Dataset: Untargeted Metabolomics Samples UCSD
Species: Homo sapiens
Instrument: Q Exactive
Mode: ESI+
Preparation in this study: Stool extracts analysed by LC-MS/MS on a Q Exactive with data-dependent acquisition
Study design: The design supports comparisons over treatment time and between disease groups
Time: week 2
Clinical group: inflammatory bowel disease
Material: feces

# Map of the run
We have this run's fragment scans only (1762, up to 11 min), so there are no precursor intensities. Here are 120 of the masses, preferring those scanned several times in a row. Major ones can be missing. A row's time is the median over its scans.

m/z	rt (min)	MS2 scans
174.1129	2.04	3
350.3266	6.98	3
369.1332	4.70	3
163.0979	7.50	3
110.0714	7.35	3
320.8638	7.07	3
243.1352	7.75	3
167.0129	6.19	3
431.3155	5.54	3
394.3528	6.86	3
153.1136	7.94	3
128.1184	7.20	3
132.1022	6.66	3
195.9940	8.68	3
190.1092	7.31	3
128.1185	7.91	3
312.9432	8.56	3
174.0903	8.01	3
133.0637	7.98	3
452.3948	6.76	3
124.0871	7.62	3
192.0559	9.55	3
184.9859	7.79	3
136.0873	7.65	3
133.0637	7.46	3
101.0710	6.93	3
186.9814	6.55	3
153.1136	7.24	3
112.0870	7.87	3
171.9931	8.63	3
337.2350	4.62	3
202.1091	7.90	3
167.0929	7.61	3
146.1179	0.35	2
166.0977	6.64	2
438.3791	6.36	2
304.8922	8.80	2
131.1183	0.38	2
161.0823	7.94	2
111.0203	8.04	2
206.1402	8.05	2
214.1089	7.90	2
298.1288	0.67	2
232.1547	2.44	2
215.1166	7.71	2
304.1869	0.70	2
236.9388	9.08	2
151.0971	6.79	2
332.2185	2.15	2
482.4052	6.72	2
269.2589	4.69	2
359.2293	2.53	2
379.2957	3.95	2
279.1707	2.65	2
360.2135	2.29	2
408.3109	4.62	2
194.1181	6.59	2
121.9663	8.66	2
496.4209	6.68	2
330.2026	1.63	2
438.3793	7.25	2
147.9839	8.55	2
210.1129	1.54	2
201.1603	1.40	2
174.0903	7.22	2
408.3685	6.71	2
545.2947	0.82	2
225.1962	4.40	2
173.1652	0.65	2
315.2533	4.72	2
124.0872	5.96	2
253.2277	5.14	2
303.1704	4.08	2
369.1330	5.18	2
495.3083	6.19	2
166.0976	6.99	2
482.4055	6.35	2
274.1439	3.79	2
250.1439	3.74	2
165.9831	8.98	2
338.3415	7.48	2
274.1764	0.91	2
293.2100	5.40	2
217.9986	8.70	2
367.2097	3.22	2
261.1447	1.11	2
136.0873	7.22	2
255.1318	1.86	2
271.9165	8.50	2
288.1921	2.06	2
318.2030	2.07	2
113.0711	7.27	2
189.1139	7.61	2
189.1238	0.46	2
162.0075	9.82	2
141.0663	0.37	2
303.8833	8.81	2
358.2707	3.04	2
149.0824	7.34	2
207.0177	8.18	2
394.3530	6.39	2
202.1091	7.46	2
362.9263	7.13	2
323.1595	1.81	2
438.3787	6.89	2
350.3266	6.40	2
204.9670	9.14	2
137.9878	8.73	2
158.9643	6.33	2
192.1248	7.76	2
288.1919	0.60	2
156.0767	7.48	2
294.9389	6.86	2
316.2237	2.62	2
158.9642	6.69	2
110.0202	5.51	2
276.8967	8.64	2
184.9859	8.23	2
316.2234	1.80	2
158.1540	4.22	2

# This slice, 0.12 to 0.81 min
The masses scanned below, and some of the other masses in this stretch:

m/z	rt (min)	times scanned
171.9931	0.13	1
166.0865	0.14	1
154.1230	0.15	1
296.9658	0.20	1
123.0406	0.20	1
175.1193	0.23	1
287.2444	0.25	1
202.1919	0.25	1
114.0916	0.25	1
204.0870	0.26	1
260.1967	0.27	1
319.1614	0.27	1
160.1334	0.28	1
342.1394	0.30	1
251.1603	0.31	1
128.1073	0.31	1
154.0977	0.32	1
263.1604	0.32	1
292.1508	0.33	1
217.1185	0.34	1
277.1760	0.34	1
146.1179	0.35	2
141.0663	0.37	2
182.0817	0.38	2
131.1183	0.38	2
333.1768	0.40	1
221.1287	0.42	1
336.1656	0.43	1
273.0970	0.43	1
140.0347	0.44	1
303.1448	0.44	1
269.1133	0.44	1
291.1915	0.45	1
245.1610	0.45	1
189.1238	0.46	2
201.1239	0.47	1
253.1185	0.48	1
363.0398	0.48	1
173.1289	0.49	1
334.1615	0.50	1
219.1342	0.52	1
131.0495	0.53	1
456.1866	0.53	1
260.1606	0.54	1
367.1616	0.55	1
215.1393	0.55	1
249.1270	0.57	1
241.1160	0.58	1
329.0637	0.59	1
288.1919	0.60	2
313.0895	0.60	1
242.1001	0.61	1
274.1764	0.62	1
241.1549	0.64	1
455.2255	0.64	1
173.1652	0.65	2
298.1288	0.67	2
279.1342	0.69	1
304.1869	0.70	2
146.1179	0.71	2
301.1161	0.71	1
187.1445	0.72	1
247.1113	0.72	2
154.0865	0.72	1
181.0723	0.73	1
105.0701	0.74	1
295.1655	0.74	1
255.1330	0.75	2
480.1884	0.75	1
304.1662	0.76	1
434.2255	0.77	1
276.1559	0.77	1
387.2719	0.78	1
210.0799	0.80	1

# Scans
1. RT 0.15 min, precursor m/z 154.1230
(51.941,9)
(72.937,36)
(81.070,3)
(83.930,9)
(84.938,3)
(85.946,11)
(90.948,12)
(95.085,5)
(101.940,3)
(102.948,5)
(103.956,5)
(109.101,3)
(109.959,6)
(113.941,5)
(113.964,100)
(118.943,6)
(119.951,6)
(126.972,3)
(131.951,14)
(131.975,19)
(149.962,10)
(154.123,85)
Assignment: Likely inorganic or metal-containing ion. Confidence 0.80.

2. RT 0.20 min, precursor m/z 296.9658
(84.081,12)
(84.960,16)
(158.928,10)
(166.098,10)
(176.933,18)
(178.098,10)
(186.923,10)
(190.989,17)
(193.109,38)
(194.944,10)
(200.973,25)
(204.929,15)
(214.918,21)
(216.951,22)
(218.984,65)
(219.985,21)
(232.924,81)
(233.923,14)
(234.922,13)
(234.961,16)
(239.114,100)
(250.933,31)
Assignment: Likely inorganic or metal-containing ion. Confidence 0.80.

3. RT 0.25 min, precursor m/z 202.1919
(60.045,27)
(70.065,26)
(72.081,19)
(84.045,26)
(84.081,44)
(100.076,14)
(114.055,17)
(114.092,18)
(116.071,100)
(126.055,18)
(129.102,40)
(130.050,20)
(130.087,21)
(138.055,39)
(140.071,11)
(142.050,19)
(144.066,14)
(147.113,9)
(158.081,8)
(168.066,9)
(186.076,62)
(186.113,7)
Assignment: Best ion formula, uncertain: C10H24N3O+. Much of the strong signal is not assigned to this ion.

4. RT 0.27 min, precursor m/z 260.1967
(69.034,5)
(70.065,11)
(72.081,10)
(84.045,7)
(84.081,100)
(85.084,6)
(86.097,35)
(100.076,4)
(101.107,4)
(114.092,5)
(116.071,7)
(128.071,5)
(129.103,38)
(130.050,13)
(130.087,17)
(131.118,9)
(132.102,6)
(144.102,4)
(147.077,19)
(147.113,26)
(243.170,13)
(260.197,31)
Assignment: Likely formula C12H25N3O3 ([M+H]+, ion C12H26N3O3+). Confidence 0.95. Class: Carboxylic acids and derivatives.
Annotated peaks:
69.034 C4H5O+
70.065 C4H8N+
72.081 C4H10N+
84.045 C4H6NO+
84.081 C5H10N+
86.097 C5H12N+
101.107 C5H13N2+
114.092 C6H12NO+
116.071 C5H10NO2+
128.071 C6H10NO2+
129.103 C6H13N2O+
130.050 C5H8NO3+
130.087 C6H12NO2+
131.118 C6H15N2O+
132.102 C6H14NO2+
144.102 C7H14NO2+
147.077 C5H11N2O3+
147.113 C6H15N2O2+
243.170 C12H23N2O3+
260.197 C12H26N3O3+ precursor
Possible structures for C12H25N3O3 [M+H]+ (probability):
Lysyl-Isoleucine, CCC(C)C(NC(=O)C(N)CCCCN)C(=O)O (9%)
isoleucyl-lysine, CCC(C)C(N)C(=O)NC(CCCCN)C(=O)O (5%)
H-Lys-Leu-OH, CC(C)CC(NC(=O)C(N)CCCCN)C(=O)O (5%)
6-amino-2-(2-aminohexanoylamino)hexanoic acid, CCCCC(N)C(=O)NC(CCCCN)C(=O)O (3%)
other (78%)

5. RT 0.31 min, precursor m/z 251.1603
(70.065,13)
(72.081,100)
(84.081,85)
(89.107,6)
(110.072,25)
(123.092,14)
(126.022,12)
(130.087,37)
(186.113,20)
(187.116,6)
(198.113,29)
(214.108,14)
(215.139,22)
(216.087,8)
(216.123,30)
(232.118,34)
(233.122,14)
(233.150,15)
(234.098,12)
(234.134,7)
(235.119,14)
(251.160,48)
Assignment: Best ion formula, uncertain: C10H23N2O5+. Confidence 0.69.
Annotated peaks:
70.065 C4H8N+
72.081 C4H10N+
84.081 C5H10N+
89.107 C4H13N2+
123.092 C7H11N2+
130.087 C6H12NO2+
186.113 C9H16NO3+
198.113 C10H16NO3+
215.139 C10H19N2O3+
216.123 C10H18NO4+
233.150 C10H21N2O4+
234.134 C10H20NO5+
251.160 C10H23N2O5+ precursor
Possible structures for C10H22N2O5 [M+H]+ (probability):
NCCCCNCC(=O)C(O)C(O)C(O)CO (in silico) (9%)
NCCCCNCC1(O)OCC(O)C(O)C1O (in silico) (3%)
other (88%)

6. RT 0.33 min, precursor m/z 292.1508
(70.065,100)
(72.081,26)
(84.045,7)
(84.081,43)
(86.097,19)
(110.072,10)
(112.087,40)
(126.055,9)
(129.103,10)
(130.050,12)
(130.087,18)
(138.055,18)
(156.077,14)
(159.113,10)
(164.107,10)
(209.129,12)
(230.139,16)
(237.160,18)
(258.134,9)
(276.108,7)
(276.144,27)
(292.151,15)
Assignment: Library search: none. Ranked ion formulas (unconfirmed): C11H22N3O6+ 0.38. Neutral losses: C6H12O6 to 112.087. Small ions: 164.107 C10H14NO+, 159.113 C7H15N2O2+, 156.077 C6H10N3O2+, 138.055 C7H8NO2+, 130.087 C6H12NO2+, 130.050 C5H8NO3+, 129.103 C6H13N2O+, 126.055 C6H8NO2+, 112.087 C5H10N3+, 110.072 C5H8N3+, 86.097 C5H12N+, 84.081 C5H10N+, 84.045 C4H6NO+, 72.081 C4H10N+, 70.065 C4H8N+. Often a marker: 86.097 (leucine or isoleucine immonium), 84.081 (lysine or pipecolate immonium), 70.065 (proline immonium); isomers are possible.

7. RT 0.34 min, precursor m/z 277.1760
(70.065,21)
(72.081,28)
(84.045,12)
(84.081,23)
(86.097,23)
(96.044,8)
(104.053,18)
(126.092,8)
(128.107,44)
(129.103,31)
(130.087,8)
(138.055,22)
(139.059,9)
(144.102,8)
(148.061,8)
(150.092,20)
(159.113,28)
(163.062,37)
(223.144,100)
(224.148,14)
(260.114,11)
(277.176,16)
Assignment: Likely formula C12H24N2O5 ([M+H]+, ion C12H25N2O5+). Confidence 0.80.
Annotated peaks:
70.065 C4H8N+
72.081 C4H10N+
84.045 C4H6NO+
84.081 C5H10N+
86.097 C5H12N+
96.044 C5H6NO+
126.092 C7H12NO+
128.107 C7H14NO+
129.103 C6H13N2O+
130.087 C6H12NO2+
138.055 C7H8NO2+
144.102 C7H14NO2+
148.061 C5H10NO4+
150.092 C9H12NO+
159.113 C7H15N2O2+
223.144 C12H19N2O2+
277.176 C12H25N2O5+ precursor
Possible structures for C12H24N2O5 [M+H]+ (probability):
CC(=O)NCCCCCNCC(=O)C(O)C(O)CO (in silico) (12%)
other (88%)

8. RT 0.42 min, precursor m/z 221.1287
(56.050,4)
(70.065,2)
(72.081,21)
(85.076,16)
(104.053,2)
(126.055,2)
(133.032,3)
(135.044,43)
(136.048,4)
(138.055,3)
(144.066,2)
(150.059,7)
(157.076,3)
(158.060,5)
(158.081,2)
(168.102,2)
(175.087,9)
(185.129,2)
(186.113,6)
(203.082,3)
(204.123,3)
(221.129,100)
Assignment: Tentatively 3-(piperazin-1-ylmethyl)benzoic acid, O=C(O)c1cccc(CN2CCNCC2)c1 or a related isomer (C12H16N2O2, [M+H]+). Confidence 0.50. Class: Benzene and substituted derivatives.
Annotated peaks:
56.050 C3H6N+
70.065 C4H8N+
72.081 C4H10N+
85.076 C4H9N2+
126.055 C6H8NO2+
135.044 C8H7O2+
138.055 C7H8NO2+
157.076 C10H9N2+
158.060 C10H8NO+
168.102 C9H14NO2+
175.087 C10H11N2O+
221.129 C12H17N2O2+ precursor
Possible structures for C12H16N2O2 [M+H]+ (probability):
3-(piperazin-1-ylmethyl)benzoic acid, O=C(O)c1cccc(CN2CCNCC2)c1 (42%)
other (58%)

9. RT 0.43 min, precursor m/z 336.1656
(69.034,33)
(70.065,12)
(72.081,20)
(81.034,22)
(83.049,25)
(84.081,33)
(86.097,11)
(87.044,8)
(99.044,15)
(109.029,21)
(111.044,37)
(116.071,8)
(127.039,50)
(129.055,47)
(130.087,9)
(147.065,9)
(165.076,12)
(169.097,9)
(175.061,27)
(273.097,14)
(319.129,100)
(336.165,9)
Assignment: Best ion formula, uncertain: C14H26NO8+. Confidence 0.86.
Annotated peaks:
69.034 C4H5O+
81.034 C5H5O+
83.049 C5H7O+
87.044 C4H7O2+
99.044 C5H7O2+
109.029 C6H5O2+
111.044 C6H7O2+
127.039 C6H7O3+
129.055 C6H9O3+
147.065 C6H11O4+
165.076 C6H13O5+
175.061 C7H11O5+
273.097 C12H17O7+
336.165 C14H26NO8+ precursor

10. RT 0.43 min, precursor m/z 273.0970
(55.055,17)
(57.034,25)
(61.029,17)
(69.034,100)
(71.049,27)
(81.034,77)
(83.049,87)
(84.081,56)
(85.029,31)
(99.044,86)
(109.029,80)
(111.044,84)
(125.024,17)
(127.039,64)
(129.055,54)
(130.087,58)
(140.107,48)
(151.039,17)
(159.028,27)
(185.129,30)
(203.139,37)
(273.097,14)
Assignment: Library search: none. No confident formula. Neutral losses: C6H10O4 to 127.039, C6H10O5 to 111.044. Small ions: 130.087 C6H12NO2+, 129.055 C6H9O3+, 127.039 C6H7O3+, 125.024 C6H5O3+, 111.044 C6H7O2+, 109.029 C6H5O2+, 99.044 C5H7O2+, 85.029 C4H5O2+, 84.081 C5H10N+, 83.049 C5H7O+, 81.034 C5H5O+, 71.049 C4H7O+, 69.034 C4H5O+, 61.029 C2H5O2+, 57.034 C3H5O+, 55.055 C4H7+. Often a marker: 84.081 (lysine or pipecolate immonium); isomers are possible.

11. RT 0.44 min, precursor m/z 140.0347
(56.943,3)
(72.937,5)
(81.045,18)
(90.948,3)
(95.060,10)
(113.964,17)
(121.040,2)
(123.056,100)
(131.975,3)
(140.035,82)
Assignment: Best ion formula, uncertain: C6H6NO3+. Much of the strong signal is not assigned to this ion.

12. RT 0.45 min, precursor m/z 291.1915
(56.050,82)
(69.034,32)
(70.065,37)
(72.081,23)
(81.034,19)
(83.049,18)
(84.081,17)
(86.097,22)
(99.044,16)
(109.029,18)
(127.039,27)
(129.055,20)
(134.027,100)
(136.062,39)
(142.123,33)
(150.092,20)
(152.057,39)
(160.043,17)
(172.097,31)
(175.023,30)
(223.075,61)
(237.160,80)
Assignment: Best ion formula, uncertain: C13H27N2O5+. This ion alone may not settle the call. Confidence 0.54.
Annotated peaks:
56.050 C3H6N+
69.034 C4H5O+
70.065 C4H8N+
72.081 C4H10N+
81.034 C5H5O+
83.049 C5H7O+
84.081 C5H10N+
86.097 C5H12N+
99.044 C5H7O2+
109.029 C6H5O2+
127.039 C6H7O3+
129.055 C6H9O3+
142.123 C8H16NO+
150.092 C9H12NO+
172.097 C8H14NO3+
237.160 C13H21N2O2+

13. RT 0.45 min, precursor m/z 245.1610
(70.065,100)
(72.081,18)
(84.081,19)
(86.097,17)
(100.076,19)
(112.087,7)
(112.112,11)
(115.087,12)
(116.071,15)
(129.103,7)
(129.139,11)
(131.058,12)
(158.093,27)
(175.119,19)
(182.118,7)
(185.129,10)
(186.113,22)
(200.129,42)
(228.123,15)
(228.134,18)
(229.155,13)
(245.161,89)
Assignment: Tentatively C4:0 N-Acyl Arginine, CCCC(=O)NC(CCCNC(=N)N)C(=O)O or a related isomer (C10H20N4O3, [M+H]+). The candidate was generated in silico. Confidence 0.74.
Annotated peaks:
70.065 C4H8N+
72.081 C4H10N+
84.081 C5H10N+
86.097 C5H12N+
100.076 C5H10NO+
112.087 C5H10N3+
112.112 C7H14N+
115.087 C5H11N2O+
116.071 C5H10NO2+
129.103 C6H13N2O+
129.139 C7H17N2+
158.093 C6H12N3O2+
175.119 C6H15N4O2+
185.129 C9H17N2O2+
186.113 C9H16NO3+
228.134 C10H18N3O3+
245.161 C10H21N4O3+ precursor

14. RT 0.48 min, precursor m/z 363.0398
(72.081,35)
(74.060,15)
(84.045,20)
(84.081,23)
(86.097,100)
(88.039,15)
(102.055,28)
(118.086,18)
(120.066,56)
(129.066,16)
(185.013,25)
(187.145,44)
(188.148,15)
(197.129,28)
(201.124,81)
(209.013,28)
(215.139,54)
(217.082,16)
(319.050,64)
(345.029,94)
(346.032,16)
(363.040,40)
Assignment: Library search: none. No confident formula. Neutral losses: H2O to 345.029, CO2 to 319.050. Small ions: 129.066 C5H9N2O2+, 120.066 C4H10NO3+, 118.086 C5H12NO2+, 102.055 C4H8NO2+, 88.039 C3H6NO2+, 86.097 C5H12N+, 84.081 C5H10N+, 84.045 C4H6NO+, 74.060 C3H8NO+, 72.081 C4H10N+. Often a marker: 86.097 (leucine or isoleucine immonium), 84.081 (lysine or pipecolate immonium), 84.045 (glutamate or glutamine fragment); isomers are possible.

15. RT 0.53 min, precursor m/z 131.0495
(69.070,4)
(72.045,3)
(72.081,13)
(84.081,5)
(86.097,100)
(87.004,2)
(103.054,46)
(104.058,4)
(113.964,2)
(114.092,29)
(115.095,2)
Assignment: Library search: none. No confident formula. Neutral losses: CO to 103.054. Small ions: 103.054 C8H7+, 84.081 C5H10N+.

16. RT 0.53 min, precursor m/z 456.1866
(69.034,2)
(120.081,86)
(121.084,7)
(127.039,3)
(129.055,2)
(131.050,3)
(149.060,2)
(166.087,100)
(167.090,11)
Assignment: Best ion formula, uncertain: C21H30NO10+. Confidence 0.82.
Annotated peaks:
120.081 C8H10N+
166.087 C9H12NO2+

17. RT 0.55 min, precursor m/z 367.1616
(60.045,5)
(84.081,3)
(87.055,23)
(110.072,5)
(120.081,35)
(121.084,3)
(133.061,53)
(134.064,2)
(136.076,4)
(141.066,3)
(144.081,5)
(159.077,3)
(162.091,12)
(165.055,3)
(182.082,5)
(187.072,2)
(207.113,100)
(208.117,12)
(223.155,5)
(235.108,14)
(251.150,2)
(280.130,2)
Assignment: Tentatively Ser-Phe-Asn, NC(=O)CC(NC(=O)C(Cc1ccccc1)NC(=O)C(N)CO)C(=O)O or a related isomer (C16H22N4O6, [M+H]+). Confidence 0.55. Class: Polypeptides.
Annotated peaks:
60.045 C2H6NO+
87.055 C3H7N2O+
110.072 C5H8N3+
120.081 C8H10N+
133.061 C4H9N2O3+
136.076 C8H10NO+
144.081 C10H10N+
162.091 C10H12NO+
182.082 C9H12NO3+
207.113 C11H15N2O2+
235.108 C12H15N2O3+

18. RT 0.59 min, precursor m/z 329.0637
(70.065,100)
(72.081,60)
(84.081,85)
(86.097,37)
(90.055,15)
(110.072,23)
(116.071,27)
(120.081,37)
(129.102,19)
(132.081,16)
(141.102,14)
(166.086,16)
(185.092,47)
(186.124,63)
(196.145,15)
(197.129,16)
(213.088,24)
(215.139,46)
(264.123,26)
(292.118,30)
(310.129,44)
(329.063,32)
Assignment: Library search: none. No confident formula. Small ions: 141.102 C7H13N2O+, 129.102 C6H13N2O+, 120.081 C8H10N+, 116.071 C5H10NO2+, 110.072 C5H8N3+, 90.055 C3H8NO2+, 86.097 C5H12N+, 84.081 C5H10N+, 72.081 C4H10N+, 70.065 C4H8N+. Often a marker: 120.081 (phenylalanine immonium), 110.072 (histidine immonium), 86.097 (leucine or isoleucine immonium); isomers are possible.

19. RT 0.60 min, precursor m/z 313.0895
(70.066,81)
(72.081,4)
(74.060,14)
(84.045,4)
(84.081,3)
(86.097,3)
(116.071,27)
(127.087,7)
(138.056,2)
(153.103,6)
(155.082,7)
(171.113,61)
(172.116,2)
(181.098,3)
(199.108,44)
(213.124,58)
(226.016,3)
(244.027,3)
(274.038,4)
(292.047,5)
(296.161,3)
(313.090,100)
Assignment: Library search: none. No confident formula. Small ions: 155.082 C7H11N2O2+, 127.087 C6H11N2O+, 116.071 C5H10NO2+, 74.060 C3H8NO+, 70.066 C4H8N+. Often a marker: 70.066 (proline immonium); isomers are possible.

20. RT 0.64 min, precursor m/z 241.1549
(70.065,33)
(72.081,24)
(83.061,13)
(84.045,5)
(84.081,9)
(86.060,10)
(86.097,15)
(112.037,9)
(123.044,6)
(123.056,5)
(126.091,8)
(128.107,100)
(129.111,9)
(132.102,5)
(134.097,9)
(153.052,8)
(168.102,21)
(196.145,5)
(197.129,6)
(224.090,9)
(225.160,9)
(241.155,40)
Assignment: Likely formula C12H20N2O3 ([M+H]+, ion C12H21N2O3+). Confidence 0.82.
Annotated peaks:
70.065 C4H8N+
72.081 C4H10N+
83.061 C4H7N2+
84.045 C4H6NO+
84.081 C5H10N+
86.060 C4H8NO+
86.097 C5H12N+
123.044 C7H7O2+
123.056 C6H7N2O+
126.091 C7H12NO+
128.107 C7H14NO+
132.102 C6H14NO2+
134.097 C9H12N+
168.102 C9H14NO2+
197.129 C10H17N2O2+
241.155 C12H21N2O3+ precursor

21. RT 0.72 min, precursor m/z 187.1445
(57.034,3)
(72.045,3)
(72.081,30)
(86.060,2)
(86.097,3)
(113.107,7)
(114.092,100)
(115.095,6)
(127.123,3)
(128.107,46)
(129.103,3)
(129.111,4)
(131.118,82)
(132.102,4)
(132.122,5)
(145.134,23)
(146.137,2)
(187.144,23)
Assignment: Ion formula C9H19N2O2+; adduct and structure open. Possibly formed in the source. Confidence 1.00.
Annotated peaks:
72.081 C4H10N+
113.107 C6H13N2+
114.092 C6H12NO+
128.107 C7H14NO+
131.118 C6H15N2O+
145.134 C7H17N2O+
187.144 C9H19N2O2+ precursor

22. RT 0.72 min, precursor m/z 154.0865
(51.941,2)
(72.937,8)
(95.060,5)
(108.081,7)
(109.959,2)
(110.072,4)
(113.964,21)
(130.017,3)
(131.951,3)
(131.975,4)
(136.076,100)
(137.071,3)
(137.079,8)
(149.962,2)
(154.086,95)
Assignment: Ion formula C8H12NO2+; adduct and structure open. Confidence 1.00.
Annotated peaks:
108.081 C7H10N+
136.076 C8H10NO+
154.086 C8H12NO2+ precursor

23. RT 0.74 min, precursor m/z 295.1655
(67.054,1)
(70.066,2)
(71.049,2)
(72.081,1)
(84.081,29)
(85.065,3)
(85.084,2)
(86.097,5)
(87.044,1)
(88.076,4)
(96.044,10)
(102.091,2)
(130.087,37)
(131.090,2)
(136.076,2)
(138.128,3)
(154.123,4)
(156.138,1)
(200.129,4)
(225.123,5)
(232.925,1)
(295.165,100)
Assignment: Ion formula C15H23N2O4+; adduct and structure open. Confidence 0.92.
Annotated peaks:
70.066 C4H8N+
71.049 C4H7O+
84.081 C5H10N+
85.065 C5H9O+
86.097 C5H12N+
88.076 C4H10NO+
96.044 C5H6NO+
102.091 C5H12NO+
130.087 C6H12NO2+
136.076 C8H10NO+
138.128 C9H16N+
154.123 C9H16NO+
200.129 C10H18NO3+
225.123 C11H17N2O3+
295.165 C15H23N2O4+ precursor

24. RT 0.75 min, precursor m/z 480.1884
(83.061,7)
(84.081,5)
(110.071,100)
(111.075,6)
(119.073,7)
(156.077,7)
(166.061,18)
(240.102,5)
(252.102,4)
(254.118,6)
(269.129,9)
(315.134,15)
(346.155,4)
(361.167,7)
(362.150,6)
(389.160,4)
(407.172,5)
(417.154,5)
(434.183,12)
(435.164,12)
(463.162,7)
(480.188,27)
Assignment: Likely formula C24H25N5O6 ([M+H]+, ion C24H26N5O6+). Confidence 0.93.
Annotated peaks:
83.061 C4H7N2+
84.081 C5H10N+
110.071 C5H8N3+
156.077 C6H10N3O2+
166.061 C7H8N3O2+
240.102 C15H14NO2+
254.118 C16H16NO2+
269.129 C16H17N2O2+
315.134 C17H19N2O4+
346.155 C21H20N3O2+
361.167 C21H21N4O2+
362.150 C21H20N3O3+
407.172 C22H23N4O4+
434.183 C23H24N5O4+
463.162 C24H23N4O6+
480.188 C24H26N5O6+ precursor
Possible structures for C24H25N5O6 [M+H]+ (probability):
NC1Cc2ccc(O)c(c2)Oc2ccc(cc2)CC(C(=O)O)NC(=O)C(Cc2cnc[nH]2)NC1=O (in silico) (12%)
other (88%)

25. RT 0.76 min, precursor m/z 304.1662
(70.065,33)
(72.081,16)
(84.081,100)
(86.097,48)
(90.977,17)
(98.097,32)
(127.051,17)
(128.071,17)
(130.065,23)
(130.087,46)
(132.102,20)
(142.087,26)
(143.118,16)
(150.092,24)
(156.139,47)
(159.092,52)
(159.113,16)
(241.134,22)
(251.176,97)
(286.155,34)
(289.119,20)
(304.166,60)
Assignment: Likely formula C16H21N3O3 ([M+H]+, ion C16H22N3O3+). Confidence 0.95.
Annotated peaks:
70.065 C4H8N+
72.081 C4H10N+
84.081 C5H10N+
86.097 C5H12N+
98.097 C6H12N+
127.051 C5H7N2O2+
128.071 C6H10NO2+
130.065 C9H8N+
130.087 C6H12NO2+
132.102 C6H14NO2+
142.087 C7H12NO2+
143.118 C7H15N2O+
150.092 C9H12NO+
156.139 C9H18NO+
159.092 C10H11N2+
159.113 C7H15N2O2+
241.134 C15H17N2O+
286.155 C16H20N3O2+
304.166 C16H22N3O3+ precursor

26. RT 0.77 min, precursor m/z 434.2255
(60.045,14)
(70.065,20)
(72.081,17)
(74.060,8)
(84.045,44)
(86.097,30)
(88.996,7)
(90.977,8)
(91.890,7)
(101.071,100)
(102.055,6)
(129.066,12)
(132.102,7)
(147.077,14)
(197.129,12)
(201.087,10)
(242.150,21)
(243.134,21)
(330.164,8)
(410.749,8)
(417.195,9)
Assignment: Likely formula C17H31N5O8 ([M+H]+, ion C17H32N5O8+). Confidence 0.97.
Annotated peaks:
60.045 C2H6NO+
70.065 C4H8N+
72.081 C4H10N+
74.060 C3H8NO+
84.045 C4H6NO+
86.097 C5H12N+
101.071 C4H9N2O+
102.055 C4H8NO2+
129.066 C5H9N2O2+
132.102 C6H14NO2+
147.077 C5H11N2O3+
197.129 C10H17N2O2+
201.087 C8H13N2O4+
242.150 C11H20N3O3+
243.134 C11H19N2O4+

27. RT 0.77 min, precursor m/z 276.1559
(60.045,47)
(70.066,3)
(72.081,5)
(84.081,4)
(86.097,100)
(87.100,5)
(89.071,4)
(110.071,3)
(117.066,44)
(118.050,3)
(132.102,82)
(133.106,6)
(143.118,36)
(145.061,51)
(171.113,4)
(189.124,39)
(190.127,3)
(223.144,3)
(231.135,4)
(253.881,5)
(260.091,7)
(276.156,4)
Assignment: Likely formula C11H21N3O5 ([M+H]+, ion C11H22N3O5+). Confidence 1.00. Class: Carboxylic acids and derivatives.
Annotated peaks:
60.045 C2H6NO+
72.081 C4H10N+
86.097 C5H12N+
117.066 C4H9N2O2+
132.102 C6H14NO2+
143.118 C7H15N2O+
145.061 C5H9N2O3+
171.113 C8H15N2O2+
189.124 C8H17N2O3+
231.135 C10H19N2O4+
276.156 C11H22N3O5+ precursor
Possible structures for C11H21N3O5 [M+H]+ (probability):
Ser-Gly-Leu, CC(C)CC(NC(=O)CNC(=O)C(N)CO)C(=O)O (45%)
Ser-Gly-Ile, CCC(C)C(NC(=O)CNC(=O)C(N)CO)C(=O)O (5%)
other (50%)

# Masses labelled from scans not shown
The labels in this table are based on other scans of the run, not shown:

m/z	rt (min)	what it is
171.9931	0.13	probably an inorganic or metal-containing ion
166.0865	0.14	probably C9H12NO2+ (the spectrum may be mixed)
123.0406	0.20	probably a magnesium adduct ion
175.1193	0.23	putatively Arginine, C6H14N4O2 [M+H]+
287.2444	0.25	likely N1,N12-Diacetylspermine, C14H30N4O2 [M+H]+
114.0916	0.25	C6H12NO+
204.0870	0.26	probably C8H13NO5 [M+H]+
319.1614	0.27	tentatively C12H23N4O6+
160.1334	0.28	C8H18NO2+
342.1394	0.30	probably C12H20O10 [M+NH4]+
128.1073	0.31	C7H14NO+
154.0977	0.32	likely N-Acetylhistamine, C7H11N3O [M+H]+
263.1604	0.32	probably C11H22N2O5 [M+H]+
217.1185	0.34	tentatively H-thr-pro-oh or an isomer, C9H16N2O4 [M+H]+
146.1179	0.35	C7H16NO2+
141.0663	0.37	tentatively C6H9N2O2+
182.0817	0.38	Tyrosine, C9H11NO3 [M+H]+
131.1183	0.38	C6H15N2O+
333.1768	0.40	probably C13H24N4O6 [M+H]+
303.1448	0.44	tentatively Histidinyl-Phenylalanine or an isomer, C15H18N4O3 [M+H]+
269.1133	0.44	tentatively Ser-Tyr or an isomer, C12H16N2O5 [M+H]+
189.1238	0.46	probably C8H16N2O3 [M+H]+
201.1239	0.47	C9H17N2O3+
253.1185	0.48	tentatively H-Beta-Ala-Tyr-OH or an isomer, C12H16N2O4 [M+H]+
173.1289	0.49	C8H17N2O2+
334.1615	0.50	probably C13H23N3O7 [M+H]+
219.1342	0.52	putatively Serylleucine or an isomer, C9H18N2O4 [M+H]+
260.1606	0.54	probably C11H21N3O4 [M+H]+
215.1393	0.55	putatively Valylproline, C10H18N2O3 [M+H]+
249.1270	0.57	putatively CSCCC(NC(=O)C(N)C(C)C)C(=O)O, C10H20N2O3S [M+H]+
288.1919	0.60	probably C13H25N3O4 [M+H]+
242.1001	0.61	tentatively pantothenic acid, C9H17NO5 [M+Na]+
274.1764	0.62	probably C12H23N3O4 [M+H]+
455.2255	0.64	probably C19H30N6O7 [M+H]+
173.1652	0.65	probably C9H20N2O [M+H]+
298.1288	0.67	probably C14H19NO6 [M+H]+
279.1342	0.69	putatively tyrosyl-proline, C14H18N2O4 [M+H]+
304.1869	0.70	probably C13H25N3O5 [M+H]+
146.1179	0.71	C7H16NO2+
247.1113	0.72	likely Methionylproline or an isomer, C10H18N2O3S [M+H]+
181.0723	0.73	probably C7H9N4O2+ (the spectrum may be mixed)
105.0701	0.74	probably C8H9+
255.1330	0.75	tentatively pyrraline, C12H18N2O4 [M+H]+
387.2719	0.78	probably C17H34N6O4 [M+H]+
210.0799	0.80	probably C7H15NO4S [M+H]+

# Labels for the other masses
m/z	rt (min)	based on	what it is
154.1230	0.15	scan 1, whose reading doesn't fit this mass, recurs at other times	unknown (perhaps background, or a peak's tail)
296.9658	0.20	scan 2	probably an inorganic or metal-containing ion
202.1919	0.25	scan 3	tentatively C10H24N3O+ (the spectrum may be mixed)
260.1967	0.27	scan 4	probably C12H25N3O3 [M+H]+
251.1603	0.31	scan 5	tentatively C10H23N2O5+
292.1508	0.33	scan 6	unknown
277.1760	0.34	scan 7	probably C12H24N2O5 [M+H]+
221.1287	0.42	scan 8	tentatively 3-(piperazin-1-ylmethyl)benzoic acid or an isomer, C12H16N2O2 [M+H]+
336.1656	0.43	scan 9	tentatively C14H26NO8+
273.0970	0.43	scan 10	unknown
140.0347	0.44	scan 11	tentatively C6H6NO3+ (the spectrum may be mixed)
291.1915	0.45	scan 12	tentatively C13H27N2O5+
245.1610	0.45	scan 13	tentatively C4:0 N-Acyl Arginine or an isomer, C10H20N4O3 [M+H]+
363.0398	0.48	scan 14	unknown
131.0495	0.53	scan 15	unknown
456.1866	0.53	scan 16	tentatively C21H30NO10+
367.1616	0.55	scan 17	tentatively Ser-Phe-Asn or an isomer, C16H22N4O6 [M+H]+
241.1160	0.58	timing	probably [M+Na]+ of the molecule that gives 219.1342 (putatively Serylleucine or an isomer)
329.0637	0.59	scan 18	unknown
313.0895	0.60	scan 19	unknown
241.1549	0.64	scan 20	probably C12H20N2O3 [M+H]+
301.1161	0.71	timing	probably [M+Na]+ of the molecule that gives 279.1342 (putatively tyrosyl-proline)
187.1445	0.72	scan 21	C9H19N2O2+
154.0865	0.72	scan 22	C8H12NO2+
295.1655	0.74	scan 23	C15H23N2O4+
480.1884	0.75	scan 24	probably C24H25N5O6 [M+H]+
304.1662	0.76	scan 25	probably C16H21N3O3 [M+H]+
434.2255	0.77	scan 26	probably C17H31N5O8 [M+H]+
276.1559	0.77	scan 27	probably C11H21N3O5 [M+H]+

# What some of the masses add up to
- At 0.52 min, 2 masses probably come from one molecule, putatively Serylleucine or an isomer (C9H18N2O4): 219.1342 [M+H]+ and 241.1160 [M+Na]+.
- At 0.69 min, 2 masses probably come from one molecule, putatively tyrosyl-proline (C14H18N2O4): 279.1342 [M+H]+ and 301.1161 [M+Na]+.